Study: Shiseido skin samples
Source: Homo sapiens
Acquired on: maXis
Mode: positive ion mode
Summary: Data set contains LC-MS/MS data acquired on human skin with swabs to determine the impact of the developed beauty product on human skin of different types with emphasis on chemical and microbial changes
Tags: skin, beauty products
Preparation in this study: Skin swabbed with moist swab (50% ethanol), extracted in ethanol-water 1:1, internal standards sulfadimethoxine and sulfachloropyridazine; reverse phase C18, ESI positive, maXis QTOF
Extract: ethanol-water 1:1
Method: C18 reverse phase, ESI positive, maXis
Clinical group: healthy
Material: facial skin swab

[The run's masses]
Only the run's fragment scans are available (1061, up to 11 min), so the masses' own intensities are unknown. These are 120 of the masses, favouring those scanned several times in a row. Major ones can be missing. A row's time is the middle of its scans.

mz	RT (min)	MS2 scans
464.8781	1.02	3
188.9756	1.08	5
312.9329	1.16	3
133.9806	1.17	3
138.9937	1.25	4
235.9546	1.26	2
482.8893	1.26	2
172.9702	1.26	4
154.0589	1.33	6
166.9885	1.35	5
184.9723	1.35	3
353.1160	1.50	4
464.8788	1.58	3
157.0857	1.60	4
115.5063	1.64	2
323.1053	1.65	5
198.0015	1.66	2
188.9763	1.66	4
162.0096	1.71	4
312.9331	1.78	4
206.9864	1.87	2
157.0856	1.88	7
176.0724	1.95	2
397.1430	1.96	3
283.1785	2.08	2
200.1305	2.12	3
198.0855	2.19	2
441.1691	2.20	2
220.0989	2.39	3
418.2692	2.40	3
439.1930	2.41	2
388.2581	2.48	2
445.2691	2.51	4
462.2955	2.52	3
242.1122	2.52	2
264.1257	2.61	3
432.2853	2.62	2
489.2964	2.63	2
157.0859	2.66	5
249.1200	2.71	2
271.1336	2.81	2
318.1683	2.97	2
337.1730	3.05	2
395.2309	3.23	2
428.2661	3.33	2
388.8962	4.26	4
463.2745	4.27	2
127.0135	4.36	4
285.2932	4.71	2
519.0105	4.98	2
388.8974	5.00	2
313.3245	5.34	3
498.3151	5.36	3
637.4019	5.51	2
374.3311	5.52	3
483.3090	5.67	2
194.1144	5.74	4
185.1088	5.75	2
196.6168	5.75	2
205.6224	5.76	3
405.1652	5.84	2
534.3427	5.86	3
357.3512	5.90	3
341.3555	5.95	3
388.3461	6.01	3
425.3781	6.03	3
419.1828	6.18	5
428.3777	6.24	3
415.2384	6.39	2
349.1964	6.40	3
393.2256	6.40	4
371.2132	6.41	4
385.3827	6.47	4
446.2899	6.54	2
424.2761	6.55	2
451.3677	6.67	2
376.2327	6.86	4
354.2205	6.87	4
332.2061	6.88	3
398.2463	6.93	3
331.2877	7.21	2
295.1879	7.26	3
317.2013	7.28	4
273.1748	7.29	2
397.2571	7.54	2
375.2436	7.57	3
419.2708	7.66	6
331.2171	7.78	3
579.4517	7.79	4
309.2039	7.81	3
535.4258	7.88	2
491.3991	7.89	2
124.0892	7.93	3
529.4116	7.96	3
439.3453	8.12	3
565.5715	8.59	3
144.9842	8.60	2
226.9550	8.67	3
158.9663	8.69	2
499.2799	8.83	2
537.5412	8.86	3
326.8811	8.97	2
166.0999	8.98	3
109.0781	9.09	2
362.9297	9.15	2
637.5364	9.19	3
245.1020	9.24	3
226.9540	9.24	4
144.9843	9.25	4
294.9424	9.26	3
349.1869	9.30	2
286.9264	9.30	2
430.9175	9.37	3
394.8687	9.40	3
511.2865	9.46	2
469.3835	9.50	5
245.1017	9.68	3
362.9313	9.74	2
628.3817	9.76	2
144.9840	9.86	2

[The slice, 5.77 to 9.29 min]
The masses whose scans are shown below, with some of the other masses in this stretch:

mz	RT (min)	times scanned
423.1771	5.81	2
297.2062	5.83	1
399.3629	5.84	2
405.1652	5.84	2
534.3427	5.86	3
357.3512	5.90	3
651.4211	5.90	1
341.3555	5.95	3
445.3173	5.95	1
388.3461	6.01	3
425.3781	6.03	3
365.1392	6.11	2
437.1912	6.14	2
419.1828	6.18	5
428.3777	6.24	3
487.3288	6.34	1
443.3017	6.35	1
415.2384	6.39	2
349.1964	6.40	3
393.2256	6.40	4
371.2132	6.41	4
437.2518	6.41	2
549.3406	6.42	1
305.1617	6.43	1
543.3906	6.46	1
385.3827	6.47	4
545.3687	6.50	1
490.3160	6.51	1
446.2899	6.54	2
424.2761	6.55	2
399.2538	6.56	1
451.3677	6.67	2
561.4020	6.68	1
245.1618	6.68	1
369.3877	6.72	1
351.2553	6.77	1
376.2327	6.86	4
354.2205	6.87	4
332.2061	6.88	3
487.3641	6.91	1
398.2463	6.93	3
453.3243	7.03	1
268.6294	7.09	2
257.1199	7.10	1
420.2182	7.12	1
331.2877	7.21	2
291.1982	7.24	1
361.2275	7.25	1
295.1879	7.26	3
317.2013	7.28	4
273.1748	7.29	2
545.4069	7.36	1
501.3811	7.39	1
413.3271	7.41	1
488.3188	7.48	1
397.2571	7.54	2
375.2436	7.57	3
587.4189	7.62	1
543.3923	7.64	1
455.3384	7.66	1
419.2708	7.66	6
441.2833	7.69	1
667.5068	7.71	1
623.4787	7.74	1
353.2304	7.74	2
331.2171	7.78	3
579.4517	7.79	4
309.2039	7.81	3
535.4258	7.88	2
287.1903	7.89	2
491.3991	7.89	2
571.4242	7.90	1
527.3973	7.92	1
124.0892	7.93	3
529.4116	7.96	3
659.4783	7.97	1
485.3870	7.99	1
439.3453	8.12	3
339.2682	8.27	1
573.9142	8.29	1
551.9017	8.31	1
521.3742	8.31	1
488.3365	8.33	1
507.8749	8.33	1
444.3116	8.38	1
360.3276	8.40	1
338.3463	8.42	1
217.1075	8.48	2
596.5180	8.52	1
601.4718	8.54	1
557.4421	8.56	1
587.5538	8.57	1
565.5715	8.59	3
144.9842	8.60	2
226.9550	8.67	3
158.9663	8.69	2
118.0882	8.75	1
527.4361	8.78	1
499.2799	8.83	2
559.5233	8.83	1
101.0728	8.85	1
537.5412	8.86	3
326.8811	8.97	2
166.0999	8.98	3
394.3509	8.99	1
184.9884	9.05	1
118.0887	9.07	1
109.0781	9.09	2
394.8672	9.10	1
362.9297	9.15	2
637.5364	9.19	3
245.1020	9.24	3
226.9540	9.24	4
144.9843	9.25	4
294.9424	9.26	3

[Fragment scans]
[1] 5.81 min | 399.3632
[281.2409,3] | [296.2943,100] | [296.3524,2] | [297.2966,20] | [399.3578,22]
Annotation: [M+H]+ of C23H46N2O3; probably pendecamaine, CCCCCCCCCCCCCCCC(=O)NCCC[N+](C)(C)CC(=O)[O-] or a near isomer. A better scan would help confirm this. (p = 0.72).
Peak formulas, by exact mass:
  399.3578 precursor
  296.2943 C19H38NO+

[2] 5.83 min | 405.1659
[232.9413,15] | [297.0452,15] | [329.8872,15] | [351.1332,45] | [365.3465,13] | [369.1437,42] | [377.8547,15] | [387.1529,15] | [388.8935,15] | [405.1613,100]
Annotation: Neutral losses: H2O to 387.1529, 2 H2O to 369.1437, 3 H2O to 351.1332. Ranked ion formulas (unconfirmed): C20H25N2O7+, score 0.35. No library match.

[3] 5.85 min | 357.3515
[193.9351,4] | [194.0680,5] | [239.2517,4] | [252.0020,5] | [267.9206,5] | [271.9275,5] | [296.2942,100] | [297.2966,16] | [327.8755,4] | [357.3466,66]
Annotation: C21H45N2O2+; most likely C21H44N2O2 as [M+H]+. No structure assigned. A better scan would help confirm this. (p = 0.78).
Peak formulas, by exact mass:
  357.3466 precursor
  296.2942 C19H38NO+ (C2H7NO lost)
Structure candidates for C21H44N2O2 [M+H]+, most likely first:
  3-(hexadecanoylamino)-N,N-dimethylpropan-1-amine oxide, CCCCCCCCCCCCCCCC(=O)NCCC[N+](C)(C)[O-], p=44%
  not listed, p=56%

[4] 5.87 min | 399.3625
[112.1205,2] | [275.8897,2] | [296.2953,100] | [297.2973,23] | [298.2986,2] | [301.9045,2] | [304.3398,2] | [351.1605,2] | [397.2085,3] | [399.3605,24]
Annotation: [M+H]+ of C23H46N2O3; probably pendecamaine, CCCCCCCCCCCCCCCC(=O)NCCC[N+](C)(C)CC(=O)[O-] or a near isomer. A better scan would help confirm this. (p = 0.75).
Peak formulas, by exact mass:
  399.3605 precursor
  296.2953 C19H38NO+

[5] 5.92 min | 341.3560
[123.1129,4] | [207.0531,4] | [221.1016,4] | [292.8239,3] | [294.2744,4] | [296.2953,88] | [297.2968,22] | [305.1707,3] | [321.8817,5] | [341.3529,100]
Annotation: C21H45N2O+; most likely C21H44N2O as [M+H]+. No structure assigned. A better scan would help confirm this. (p = 0.78).
Peak formulas, by exact mass:
  341.3529 precursor
  296.2953 C19H38NO+ (C2H7N lost)
Structure candidates for C21H44N2O [M+H]+, most likely first:
  N-[3-(dimethylamino)propyl]hexadecanamide, CCCCCCCCCCCCCCCC(=O)NCCCN(C)C, p=32%
  N-[2-(dimethylamino)ethyl]heptadecanamide, CCCCCCCCCCCCCCCCC(=O)NCCN(C)C, p=4%
  not listed, p=64%

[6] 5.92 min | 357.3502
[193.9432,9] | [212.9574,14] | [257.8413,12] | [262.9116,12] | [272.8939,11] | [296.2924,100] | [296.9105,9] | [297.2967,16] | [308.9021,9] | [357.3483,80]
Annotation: C21H45N2O2+; most likely C21H44N2O2 as [M+H]+. No structure assigned. A better scan would help confirm this. (p = 0.87).
Peak formulas, by exact mass:
  357.3483 precursor
  296.2924 C19H38NO+ (C2H7NO lost)
Structure candidates for C21H44N2O2 [M+H]+, most likely first:
  3-(hexadecanoylamino)-N,N-dimethylpropan-1-amine oxide, CCCCCCCCCCCCCCCC(=O)NCCC[N+](C)(C)[O-], p=39%
  N-[3-(2-hydroxyethylamino)propyl]hexadecanamide, CCCCCCCCCCCCCCCC(=O)NCCCNCCO, p=3%
  N-[2-(2-hydroxyethylamino)ethyl]heptadecanamide, CCCCCCCCCCCCCCCCC(=O)NCCNCCO, p=3%
  not listed, p=55%

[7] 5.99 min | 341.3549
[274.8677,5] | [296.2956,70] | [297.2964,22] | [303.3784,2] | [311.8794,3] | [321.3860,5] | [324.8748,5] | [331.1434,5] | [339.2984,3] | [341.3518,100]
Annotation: C21H45N2O+; most likely C21H44N2O as [M+H]+. No structure assigned. A better scan would help confirm this. (p = 0.88).
Peak formulas, by exact mass:
  341.3518 precursor
  296.2956 C19H38NO+ (C2H7N lost)
Structure candidates for C21H44N2O [M+H]+, most likely first:
  N-[3-(dimethylamino)propyl]hexadecanamide, CCCCCCCCCCCCCCCC(=O)NCCCN(C)C, p=36%
  N-[2-(dimethylamino)ethyl]heptadecanamide, CCCCCCCCCCCCCCCCC(=O)NCCN(C)C, p=4%
  not listed, p=60%

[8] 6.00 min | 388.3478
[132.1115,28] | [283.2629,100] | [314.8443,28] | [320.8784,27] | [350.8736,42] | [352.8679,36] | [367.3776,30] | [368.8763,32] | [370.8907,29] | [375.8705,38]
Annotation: Formula: undetermined. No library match.

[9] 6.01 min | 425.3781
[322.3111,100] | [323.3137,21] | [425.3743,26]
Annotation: Tentatively CCCCCCCCC=CCCCCCCCC(=O)NCCC[N+](C)(C)CC(=O)[O-] or a related isomer (C25H48N2O3, [M+H]+). (p = 0.69).
Peak formulas, by exact mass:
  425.3743 precursor
  322.3111 C21H40NO+

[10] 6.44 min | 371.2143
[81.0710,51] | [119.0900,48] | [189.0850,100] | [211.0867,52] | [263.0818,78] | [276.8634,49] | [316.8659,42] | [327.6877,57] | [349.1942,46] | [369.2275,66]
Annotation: Formula: undetermined. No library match.

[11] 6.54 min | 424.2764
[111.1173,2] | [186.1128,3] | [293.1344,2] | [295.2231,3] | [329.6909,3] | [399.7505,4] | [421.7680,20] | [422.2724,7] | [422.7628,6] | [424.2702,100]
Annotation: Formula: undetermined. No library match.

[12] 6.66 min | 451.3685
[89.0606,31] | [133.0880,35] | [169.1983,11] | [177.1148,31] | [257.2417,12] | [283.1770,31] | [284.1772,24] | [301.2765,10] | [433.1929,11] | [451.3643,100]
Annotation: Tentative composition C24H51O7+. A better scan would help confirm this.

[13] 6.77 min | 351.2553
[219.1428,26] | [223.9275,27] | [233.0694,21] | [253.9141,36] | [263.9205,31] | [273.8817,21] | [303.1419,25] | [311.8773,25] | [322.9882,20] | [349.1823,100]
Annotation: Composition C19H36NaO4+; not identified further. This ion alone may not settle the call.

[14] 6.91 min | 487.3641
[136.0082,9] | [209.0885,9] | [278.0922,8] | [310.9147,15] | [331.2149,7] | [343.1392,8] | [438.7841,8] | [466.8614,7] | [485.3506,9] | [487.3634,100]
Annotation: Tentative composition C25H52NaO7+. This ion alone may not settle the call.

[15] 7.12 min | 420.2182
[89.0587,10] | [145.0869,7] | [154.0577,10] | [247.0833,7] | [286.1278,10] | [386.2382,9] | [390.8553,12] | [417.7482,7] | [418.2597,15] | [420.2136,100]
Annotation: Tentative composition C24H31NNaO4+. This ion alone may not settle the call.

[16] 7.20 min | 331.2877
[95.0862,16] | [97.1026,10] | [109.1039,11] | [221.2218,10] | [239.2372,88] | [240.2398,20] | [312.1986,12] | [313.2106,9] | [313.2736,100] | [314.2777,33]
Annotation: C19H39O4+; most likely C19H38O4 as [M+H]+. No structure assigned. (p = 0.82).
Peak formulas, by exact mass:
  313.2736 C19H37O3+ (H2O lost)
  239.2372 C16H31O+ (C3H8O3 lost)
  97.1026 C7H13+
  95.0862 C7H11+

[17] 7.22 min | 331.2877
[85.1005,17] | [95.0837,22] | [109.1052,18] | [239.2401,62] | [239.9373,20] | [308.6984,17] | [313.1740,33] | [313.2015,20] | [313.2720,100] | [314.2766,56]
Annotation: C19H39O4+; most likely C19H38O4 as [M+H]+. No structure assigned. Some main peaks are unassigned, so the spectrum may be mixed.

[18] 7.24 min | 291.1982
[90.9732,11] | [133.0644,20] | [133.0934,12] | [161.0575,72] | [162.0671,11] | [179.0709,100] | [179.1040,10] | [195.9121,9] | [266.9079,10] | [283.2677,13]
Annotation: Likely Octinoxate, CCCCC(CC)COC(=O)C=Cc1ccc(OC)cc1 (C18H26O3, [M+H]+). A better scan would help confirm this. (p = 0.71).
Peak formulas, by exact mass:
  179.0709 C10H11O3+ (piece *OC(=O)C=Cc1ccc(OC)cc1)
  133.0644 C9H9O+ (piece *C=Cc1ccc(OC)cc1)
Structure candidates for C18H26O3 [M+H]+, most likely first:
  Octinoxate, CCCCC(CC)COC(=O)C=Cc1ccc(OC)cc1, p=71%
  octyl 3-(4-methoxyphenyl)prop-2-enoate, CCCCCCCCOC(=O)C=Cc1ccc(OC)cc1, p=6%
  octan-2-yl (E)-3-(4-methoxyphenyl)prop-2-enoate, CCCCCCC(C)OC(=O)C=Cc1ccc(OC)cc1, p=3%
  not listed, p=20%

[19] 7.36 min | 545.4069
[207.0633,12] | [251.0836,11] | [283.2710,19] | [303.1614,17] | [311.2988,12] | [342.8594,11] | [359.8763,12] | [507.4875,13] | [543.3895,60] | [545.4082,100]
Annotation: Tentative composition C28H58NaO8+. This ion alone may not settle the call.

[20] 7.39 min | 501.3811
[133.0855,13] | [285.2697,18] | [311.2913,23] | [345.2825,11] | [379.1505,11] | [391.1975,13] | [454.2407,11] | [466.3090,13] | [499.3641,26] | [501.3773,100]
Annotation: Tentative composition C26H54NaO7+. This ion alone may not settle the call.

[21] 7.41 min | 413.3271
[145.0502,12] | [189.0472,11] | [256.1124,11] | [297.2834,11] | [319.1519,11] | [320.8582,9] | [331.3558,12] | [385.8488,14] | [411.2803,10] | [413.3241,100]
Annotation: Tentative composition C22H46NaO5+. This ion alone may not settle the call.

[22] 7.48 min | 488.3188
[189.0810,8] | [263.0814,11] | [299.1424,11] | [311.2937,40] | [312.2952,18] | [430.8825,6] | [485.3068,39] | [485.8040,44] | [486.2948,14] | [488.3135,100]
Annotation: Formula: undetermined. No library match.

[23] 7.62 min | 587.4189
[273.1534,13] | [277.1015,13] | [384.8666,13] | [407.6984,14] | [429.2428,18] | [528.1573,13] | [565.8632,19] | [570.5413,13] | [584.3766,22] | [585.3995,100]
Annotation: Tentative composition C30H60NaO9+. This ion alone may not settle the call.

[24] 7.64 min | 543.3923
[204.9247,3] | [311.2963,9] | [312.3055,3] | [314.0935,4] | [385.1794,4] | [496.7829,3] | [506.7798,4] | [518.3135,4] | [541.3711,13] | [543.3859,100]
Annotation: Tentative composition C28H56NaO8+. This ion alone may not settle the call.

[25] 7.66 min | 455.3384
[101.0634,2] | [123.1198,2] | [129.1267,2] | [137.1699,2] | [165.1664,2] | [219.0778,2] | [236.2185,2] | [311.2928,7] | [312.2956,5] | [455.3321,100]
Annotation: Tentative composition C24H48NaO6+. This ion alone may not settle the call.

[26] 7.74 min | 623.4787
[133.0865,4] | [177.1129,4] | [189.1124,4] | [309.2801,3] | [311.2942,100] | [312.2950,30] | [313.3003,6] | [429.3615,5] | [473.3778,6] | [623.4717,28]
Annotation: C33H67O10+; most likely C33H66O10 as [M+H]+. No structure assigned. (p = 0.79). Class: Glycerolipids.
Peak formulas, by exact mass:
  623.4717 precursor
  429.3615 C25H49O5+
  311.2942 C20H39O2+
  189.1124 C9H17O4+
Structure candidates for C33H66O10 [M+H]+, most likely first:
  CCCCCCCCCCCCCCCCCC(=O)OCCOCC(COCCOCCOCCOCCO)OCCO (in silico), p=7%
  CCCCCCCCCCCCCCCCCC(=O)OCCOCCOCC(O)COCCOCCOCCOCCO (in silico), p=4%
  CCCCCCCCCCCCCCCCCC(=O)OCCOCC(O)COCCOCCOCCOCCOCCO (in silico), p=3%
  not listed, p=86%

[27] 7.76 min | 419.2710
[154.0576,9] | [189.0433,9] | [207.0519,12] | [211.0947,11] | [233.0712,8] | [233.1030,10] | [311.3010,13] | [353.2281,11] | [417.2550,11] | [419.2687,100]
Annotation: Formula: undetermined. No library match.

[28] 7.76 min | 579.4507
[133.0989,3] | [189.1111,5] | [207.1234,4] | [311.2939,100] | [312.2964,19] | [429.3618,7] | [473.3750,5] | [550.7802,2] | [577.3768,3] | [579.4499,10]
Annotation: Tentative composition C31H63O9+. (p = 0.60).
Peak formulas, by exact mass:
  579.4499 precursor
  429.3618 C25H49O5+
  311.2939 C20H39O2+
  207.1234 C9H19O5+
  189.1111 C9H17O4+
Structure candidates for C31H62O9 [M+H]+, most likely first:
  CCCCCCCCCCCCCCCCCC(=O)OCCOCC(COCCOCCOCCO)OCCO (in silico), p=10%
  not listed, p=90%

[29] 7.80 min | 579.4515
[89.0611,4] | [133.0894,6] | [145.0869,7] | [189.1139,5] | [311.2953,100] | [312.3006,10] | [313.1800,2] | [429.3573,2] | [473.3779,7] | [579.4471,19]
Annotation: Tentative composition C31H63O9+. (p = 0.60).
Peak formulas, by exact mass:
  579.4471 precursor
  311.2953 C20H39O2+
  189.1139 C9H17O4+
  145.0869 C7H13O3+
Structure candidates for C31H62O9 [M+H]+, most likely first:
  CCCCCCCCCCCCCCCCCC(=O)OCCOCC(COCCOCCOCCO)OCCO (in silico), p=10%
  not listed, p=90%

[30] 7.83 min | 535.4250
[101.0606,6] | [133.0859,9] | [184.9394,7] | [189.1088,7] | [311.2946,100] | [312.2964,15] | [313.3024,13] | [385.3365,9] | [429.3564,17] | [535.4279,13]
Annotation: C29H59O8+; most likely C29H58O8 as [M+H]+. No structure assigned. A better scan would help confirm this. (p = 0.89).
Peak formulas, by exact mass:
  429.3564 C25H49O5+
  311.2946 C20H39O2+
  101.0606 C5H9O2+

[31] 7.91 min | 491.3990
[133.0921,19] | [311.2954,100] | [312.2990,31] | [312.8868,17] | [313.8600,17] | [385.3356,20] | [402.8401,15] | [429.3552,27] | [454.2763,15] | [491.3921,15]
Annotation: Composition C27H55O7+; not identified further. A better scan would help confirm this. Some main peaks are unassigned, so the spectrum may be mixed.

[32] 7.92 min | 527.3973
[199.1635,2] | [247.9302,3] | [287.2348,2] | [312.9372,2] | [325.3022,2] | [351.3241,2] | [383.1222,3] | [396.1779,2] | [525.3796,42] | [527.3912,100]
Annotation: Ranked ion formulas (unconfirmed): C30H55O7+, score 0.09. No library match.

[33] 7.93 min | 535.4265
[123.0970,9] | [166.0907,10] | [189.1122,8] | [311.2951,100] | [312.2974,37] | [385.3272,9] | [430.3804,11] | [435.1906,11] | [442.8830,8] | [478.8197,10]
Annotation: C29H59O8+; most likely C29H58O8 as [M+H]+. No structure assigned. A better scan would help confirm this. (p = 0.74).
Peak formulas, by exact mass:
  385.3272 C23H45O4+
  311.2951 C20H39O2+
  189.1122 C9H17O4+

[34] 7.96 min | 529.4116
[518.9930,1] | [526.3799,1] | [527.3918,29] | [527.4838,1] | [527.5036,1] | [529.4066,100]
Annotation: Tentative composition C28H58NaO7+. This ion alone may not settle the call.

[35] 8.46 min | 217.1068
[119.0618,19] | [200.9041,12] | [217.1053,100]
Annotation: Likely inorganic or metal-containing ion. A better scan would help confirm this. (p = 0.64)

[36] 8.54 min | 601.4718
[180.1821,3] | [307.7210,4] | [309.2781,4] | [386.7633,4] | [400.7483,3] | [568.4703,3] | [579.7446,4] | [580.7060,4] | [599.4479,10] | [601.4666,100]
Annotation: Tentative composition C32H66NaO8+. This ion alone may not settle the call.

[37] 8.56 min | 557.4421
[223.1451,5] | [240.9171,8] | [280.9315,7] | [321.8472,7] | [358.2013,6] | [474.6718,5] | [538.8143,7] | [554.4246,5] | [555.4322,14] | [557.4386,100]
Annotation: Tentative composition C30H62NaO7+. This ion alone may not settle the call.

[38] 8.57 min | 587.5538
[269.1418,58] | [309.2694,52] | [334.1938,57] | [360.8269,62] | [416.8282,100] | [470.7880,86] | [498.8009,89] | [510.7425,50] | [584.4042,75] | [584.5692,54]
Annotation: Composition C36H72N2NaO2+; not identified further. This ion alone may not settle the call.

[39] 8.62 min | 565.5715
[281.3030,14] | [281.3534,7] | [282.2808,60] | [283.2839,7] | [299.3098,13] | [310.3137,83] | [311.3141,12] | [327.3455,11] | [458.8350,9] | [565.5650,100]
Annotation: [M+H]+ of C36H72N2O2; probably N-[2-(hexadecanoylamino)ethyl]octadecanamide, CCCCCCCCCCCCCCCCCC(=O)NCCNC(=O)CCCCCCCCCCCCCCC or a near isomer. (p = 0.74). Class: Fatty Acyls. A better scan would help confirm this.
Peak formulas, by exact mass:
  565.5650 precursor
  310.3137 C20H40NO+
  282.2808 C18H36NO+

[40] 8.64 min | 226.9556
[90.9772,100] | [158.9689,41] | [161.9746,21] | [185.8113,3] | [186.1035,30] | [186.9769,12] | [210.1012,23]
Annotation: Likely inorganic or metal-containing ion. (p = 0.80)

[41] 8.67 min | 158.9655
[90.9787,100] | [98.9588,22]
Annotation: Likely salt cluster ion. (p = 0.80)

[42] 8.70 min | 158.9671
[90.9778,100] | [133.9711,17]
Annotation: Likely inorganic or metal-containing ion. A better scan would help confirm this. (p = 0.78)

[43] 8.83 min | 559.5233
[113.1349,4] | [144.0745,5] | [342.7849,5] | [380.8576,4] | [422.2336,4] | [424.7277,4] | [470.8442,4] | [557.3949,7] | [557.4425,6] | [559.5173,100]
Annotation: Tentative composition C34H68N2NaO2+. This ion alone may not settle the call.

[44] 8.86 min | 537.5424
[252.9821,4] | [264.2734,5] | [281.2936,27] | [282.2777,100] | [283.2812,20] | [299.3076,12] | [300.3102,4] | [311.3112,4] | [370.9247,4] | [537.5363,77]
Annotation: Tentatively N-[2-(hexadecanoylamino)ethyl]hexadecanamide, CCCCCCCCCCCCCCCC(=O)NCCNC(=O)CCCCCCCCCCCCCCC or a related isomer (C34H68N2O2, [M+H]+). A better scan would help confirm this. (p = 0.65).
Peak formulas, by exact mass:
  537.5363 precursor
  299.3076 C18H39N2O+
  282.2777 C18H36NO+
  281.2936 C18H37N2+

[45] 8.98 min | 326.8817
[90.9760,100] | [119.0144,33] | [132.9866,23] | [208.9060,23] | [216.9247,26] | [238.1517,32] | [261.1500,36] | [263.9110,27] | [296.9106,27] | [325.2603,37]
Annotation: Likely inorganic or metal-containing ion. A better scan would help confirm this. (p = 0.73)

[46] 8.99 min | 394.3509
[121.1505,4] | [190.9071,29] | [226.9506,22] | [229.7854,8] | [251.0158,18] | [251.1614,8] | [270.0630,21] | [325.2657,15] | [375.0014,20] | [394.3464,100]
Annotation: Tentative composition C28H44N+. A better scan would help confirm this.

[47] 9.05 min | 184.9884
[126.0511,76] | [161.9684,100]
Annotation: Likely inorganic or metal-containing ion. A better scan would help confirm this. (p = 0.78)

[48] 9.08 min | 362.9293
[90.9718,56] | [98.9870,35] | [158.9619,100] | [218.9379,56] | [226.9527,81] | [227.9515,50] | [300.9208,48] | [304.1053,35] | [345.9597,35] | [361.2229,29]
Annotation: Likely salt cluster ion. A better scan would help confirm this. (p = 0.70)

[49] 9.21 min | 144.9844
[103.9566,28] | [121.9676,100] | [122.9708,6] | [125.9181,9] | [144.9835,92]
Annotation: Tentative composition C5H2N2NaS+. Some main peaks are unassigned, so the spectrum may be mixed.

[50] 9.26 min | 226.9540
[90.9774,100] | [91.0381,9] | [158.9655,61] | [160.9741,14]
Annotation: Likely salt cluster ion. A better scan would help confirm this. (p = 0.93)

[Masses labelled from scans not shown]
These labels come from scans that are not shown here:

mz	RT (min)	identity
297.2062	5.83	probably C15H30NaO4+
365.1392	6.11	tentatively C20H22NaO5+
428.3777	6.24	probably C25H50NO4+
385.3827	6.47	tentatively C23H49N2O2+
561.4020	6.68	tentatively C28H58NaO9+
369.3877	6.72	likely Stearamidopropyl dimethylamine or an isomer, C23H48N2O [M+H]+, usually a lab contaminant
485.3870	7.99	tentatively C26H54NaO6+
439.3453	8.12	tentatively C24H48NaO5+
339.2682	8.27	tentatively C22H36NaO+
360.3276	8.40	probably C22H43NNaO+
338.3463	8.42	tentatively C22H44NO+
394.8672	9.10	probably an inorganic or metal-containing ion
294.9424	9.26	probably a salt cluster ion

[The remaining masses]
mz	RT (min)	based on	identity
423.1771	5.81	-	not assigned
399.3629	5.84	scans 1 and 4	likely pendecamaine or an isomer, C23H46N2O3 [M+H]+, usually a lab contaminant
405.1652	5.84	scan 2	not assigned
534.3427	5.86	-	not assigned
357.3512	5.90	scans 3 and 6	probably C21H44N2O2 [M+H]+
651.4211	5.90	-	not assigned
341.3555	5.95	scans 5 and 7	probably C21H44N2O [M+H]+
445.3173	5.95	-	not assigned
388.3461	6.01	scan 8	not assigned
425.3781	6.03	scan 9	tentatively CCCCCCCCC=CCCCCCCCC(=O)NCCC[N+](C)(C)CC(=O)[O-] or an isomer, C25H48N2O3 [M+H]+, usually a lab contaminant
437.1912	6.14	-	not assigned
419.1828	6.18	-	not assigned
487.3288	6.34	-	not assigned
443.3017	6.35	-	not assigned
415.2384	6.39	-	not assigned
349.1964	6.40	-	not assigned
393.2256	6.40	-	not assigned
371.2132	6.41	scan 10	not assigned
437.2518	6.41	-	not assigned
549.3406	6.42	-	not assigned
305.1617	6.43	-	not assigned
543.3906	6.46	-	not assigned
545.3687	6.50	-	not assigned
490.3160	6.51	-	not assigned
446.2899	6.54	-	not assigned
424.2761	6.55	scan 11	not assigned
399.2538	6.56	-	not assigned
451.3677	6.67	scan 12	tentatively C24H51O7+
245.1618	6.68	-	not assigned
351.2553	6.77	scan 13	probably C19H36NaO4+
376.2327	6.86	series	likely a PEG-type polymer or detergent, one of a series with steps of C2H4O
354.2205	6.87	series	likely a PEG-type polymer or detergent, one of a series with steps of C2H4O
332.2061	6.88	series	likely a PEG-type polymer or detergent, one of a series with steps of C2H4O
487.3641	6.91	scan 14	tentatively C25H52NaO7+
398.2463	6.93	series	likely a PEG-type polymer or detergent, one of a series with steps of C2H4O
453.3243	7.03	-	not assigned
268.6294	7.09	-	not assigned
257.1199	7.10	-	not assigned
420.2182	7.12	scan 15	tentatively C24H31NNaO4+
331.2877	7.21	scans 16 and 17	probably C19H38O4 [M+H]+
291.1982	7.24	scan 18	likely Octinoxate, C18H26O3 [M+H]+, usually a lab contaminant
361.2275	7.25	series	likely a PEG-type polymer or detergent, one of a series with steps of C2H4O
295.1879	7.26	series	likely a PEG-type polymer or detergent, one of a series with steps of C2H4O
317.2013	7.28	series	likely a PEG-type polymer or detergent, one of a series with steps of C2H4O
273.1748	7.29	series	likely a PEG-type polymer or detergent, one of a series with steps of C2H4O
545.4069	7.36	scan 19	tentatively C28H58NaO8+
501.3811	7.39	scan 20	tentatively C26H54NaO7+
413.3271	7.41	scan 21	tentatively C22H46NaO5+
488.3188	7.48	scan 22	not assigned
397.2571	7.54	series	likely a PEG-type polymer or detergent, one of a series with steps of C2H4O
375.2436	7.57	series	likely a PEG-type polymer or detergent, one of a series with steps of C2H4O
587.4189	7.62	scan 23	tentatively C30H60NaO9+
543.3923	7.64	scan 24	tentatively C28H56NaO8+
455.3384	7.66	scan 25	tentatively C24H48NaO6+
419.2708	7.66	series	likely a PEG-type polymer or detergent, one of a series with steps of C2H4O
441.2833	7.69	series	likely a PEG-type polymer or detergent, one of a series with steps of C2H4O
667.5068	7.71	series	likely a PEG-type polymer or detergent, one of a series with steps of C2H4O
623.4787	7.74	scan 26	probably C33H66O10 [M+H]+, in a PEG-type series, so probably a contaminant
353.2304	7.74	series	likely a PEG-type polymer or detergent, one of a series with steps of C2H4O
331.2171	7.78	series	likely a PEG-type polymer or detergent, one of a series with steps of C2H4O
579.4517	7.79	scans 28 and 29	tentatively C31H63O9+, in a PEG-type series, so probably a contaminant
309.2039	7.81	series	likely a PEG-type polymer or detergent, one of a series with steps of C2H4O
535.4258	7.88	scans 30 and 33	probably C29H58O8 [M+H]+, in a PEG-type series, so probably a contaminant
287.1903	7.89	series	likely a PEG-type polymer or detergent, one of a series with steps of C2H4O
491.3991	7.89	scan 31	probably C27H55O7+ (the spectrum may be mixed), in a PEG-type series, so probably a contaminant
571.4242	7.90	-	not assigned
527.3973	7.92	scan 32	not assigned
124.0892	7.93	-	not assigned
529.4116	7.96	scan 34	tentatively C28H58NaO7+
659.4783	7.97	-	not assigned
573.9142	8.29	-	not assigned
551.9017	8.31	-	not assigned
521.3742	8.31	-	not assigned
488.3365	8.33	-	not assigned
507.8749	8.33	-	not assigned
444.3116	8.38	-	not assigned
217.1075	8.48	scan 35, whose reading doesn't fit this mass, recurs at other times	not assigned (perhaps background, or a peak's tail)
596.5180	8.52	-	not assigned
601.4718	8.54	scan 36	tentatively C32H66NaO8+
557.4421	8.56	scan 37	tentatively C30H62NaO7+
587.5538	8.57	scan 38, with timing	probably [M+Na]+ of the molecule that gives 565.5715 (likely N-[2-(hexadecanoylamino)ethyl]octadecanamide or an isomer), usually a lab contaminant
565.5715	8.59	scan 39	likely N-[2-(hexadecanoylamino)ethyl]octadecanamide or an isomer, C36H72N2O2 [M+H]+, usually a lab contaminant
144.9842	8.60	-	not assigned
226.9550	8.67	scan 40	probably an inorganic or metal-containing ion
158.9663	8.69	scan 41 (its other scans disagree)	probably a salt cluster ion
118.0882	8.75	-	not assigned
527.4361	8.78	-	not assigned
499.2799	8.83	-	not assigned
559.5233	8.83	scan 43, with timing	probably [M+Na]+ of the molecule that gives 537.5412 (tentatively N-[2-(hexadecanoylamino)ethyl]hexadecanamide or an isomer), usually a lab contaminant
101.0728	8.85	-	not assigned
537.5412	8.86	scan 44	tentatively N-[2-(hexadecanoylamino)ethyl]hexadecanamide or an isomer, C34H68N2O2 [M+H]+, usually a lab contaminant
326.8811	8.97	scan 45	probably an inorganic or metal-containing ion
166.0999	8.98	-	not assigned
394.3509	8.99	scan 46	tentatively C28H44N+
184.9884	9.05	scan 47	probably an inorganic or metal-containing ion
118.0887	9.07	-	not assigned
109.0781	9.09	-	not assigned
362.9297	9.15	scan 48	probably a salt cluster ion
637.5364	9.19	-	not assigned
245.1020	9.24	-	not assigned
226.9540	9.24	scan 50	probably a salt cluster ion
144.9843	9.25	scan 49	tentatively C5H2N2NaS+ (the spectrum may be mixed)

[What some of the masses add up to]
- At 8.59 min, 2 masses probably come from one molecule, likely N-[2-(hexadecanoylamino)ethyl]octadecanamide or an isomer (C36H72N2O2), usually a lab contaminant: 565.5715 [M+H]+ and 587.5538 [M+Na]+.
- At 8.86 min, 2 masses probably come from one molecule, tentatively N-[2-(hexadecanoylamino)ethyl]hexadecanamide or an isomer (C34H68N2O2), usually a lab contaminant: 537.5412 [M+H]+ and 559.5233 [M+Na]+.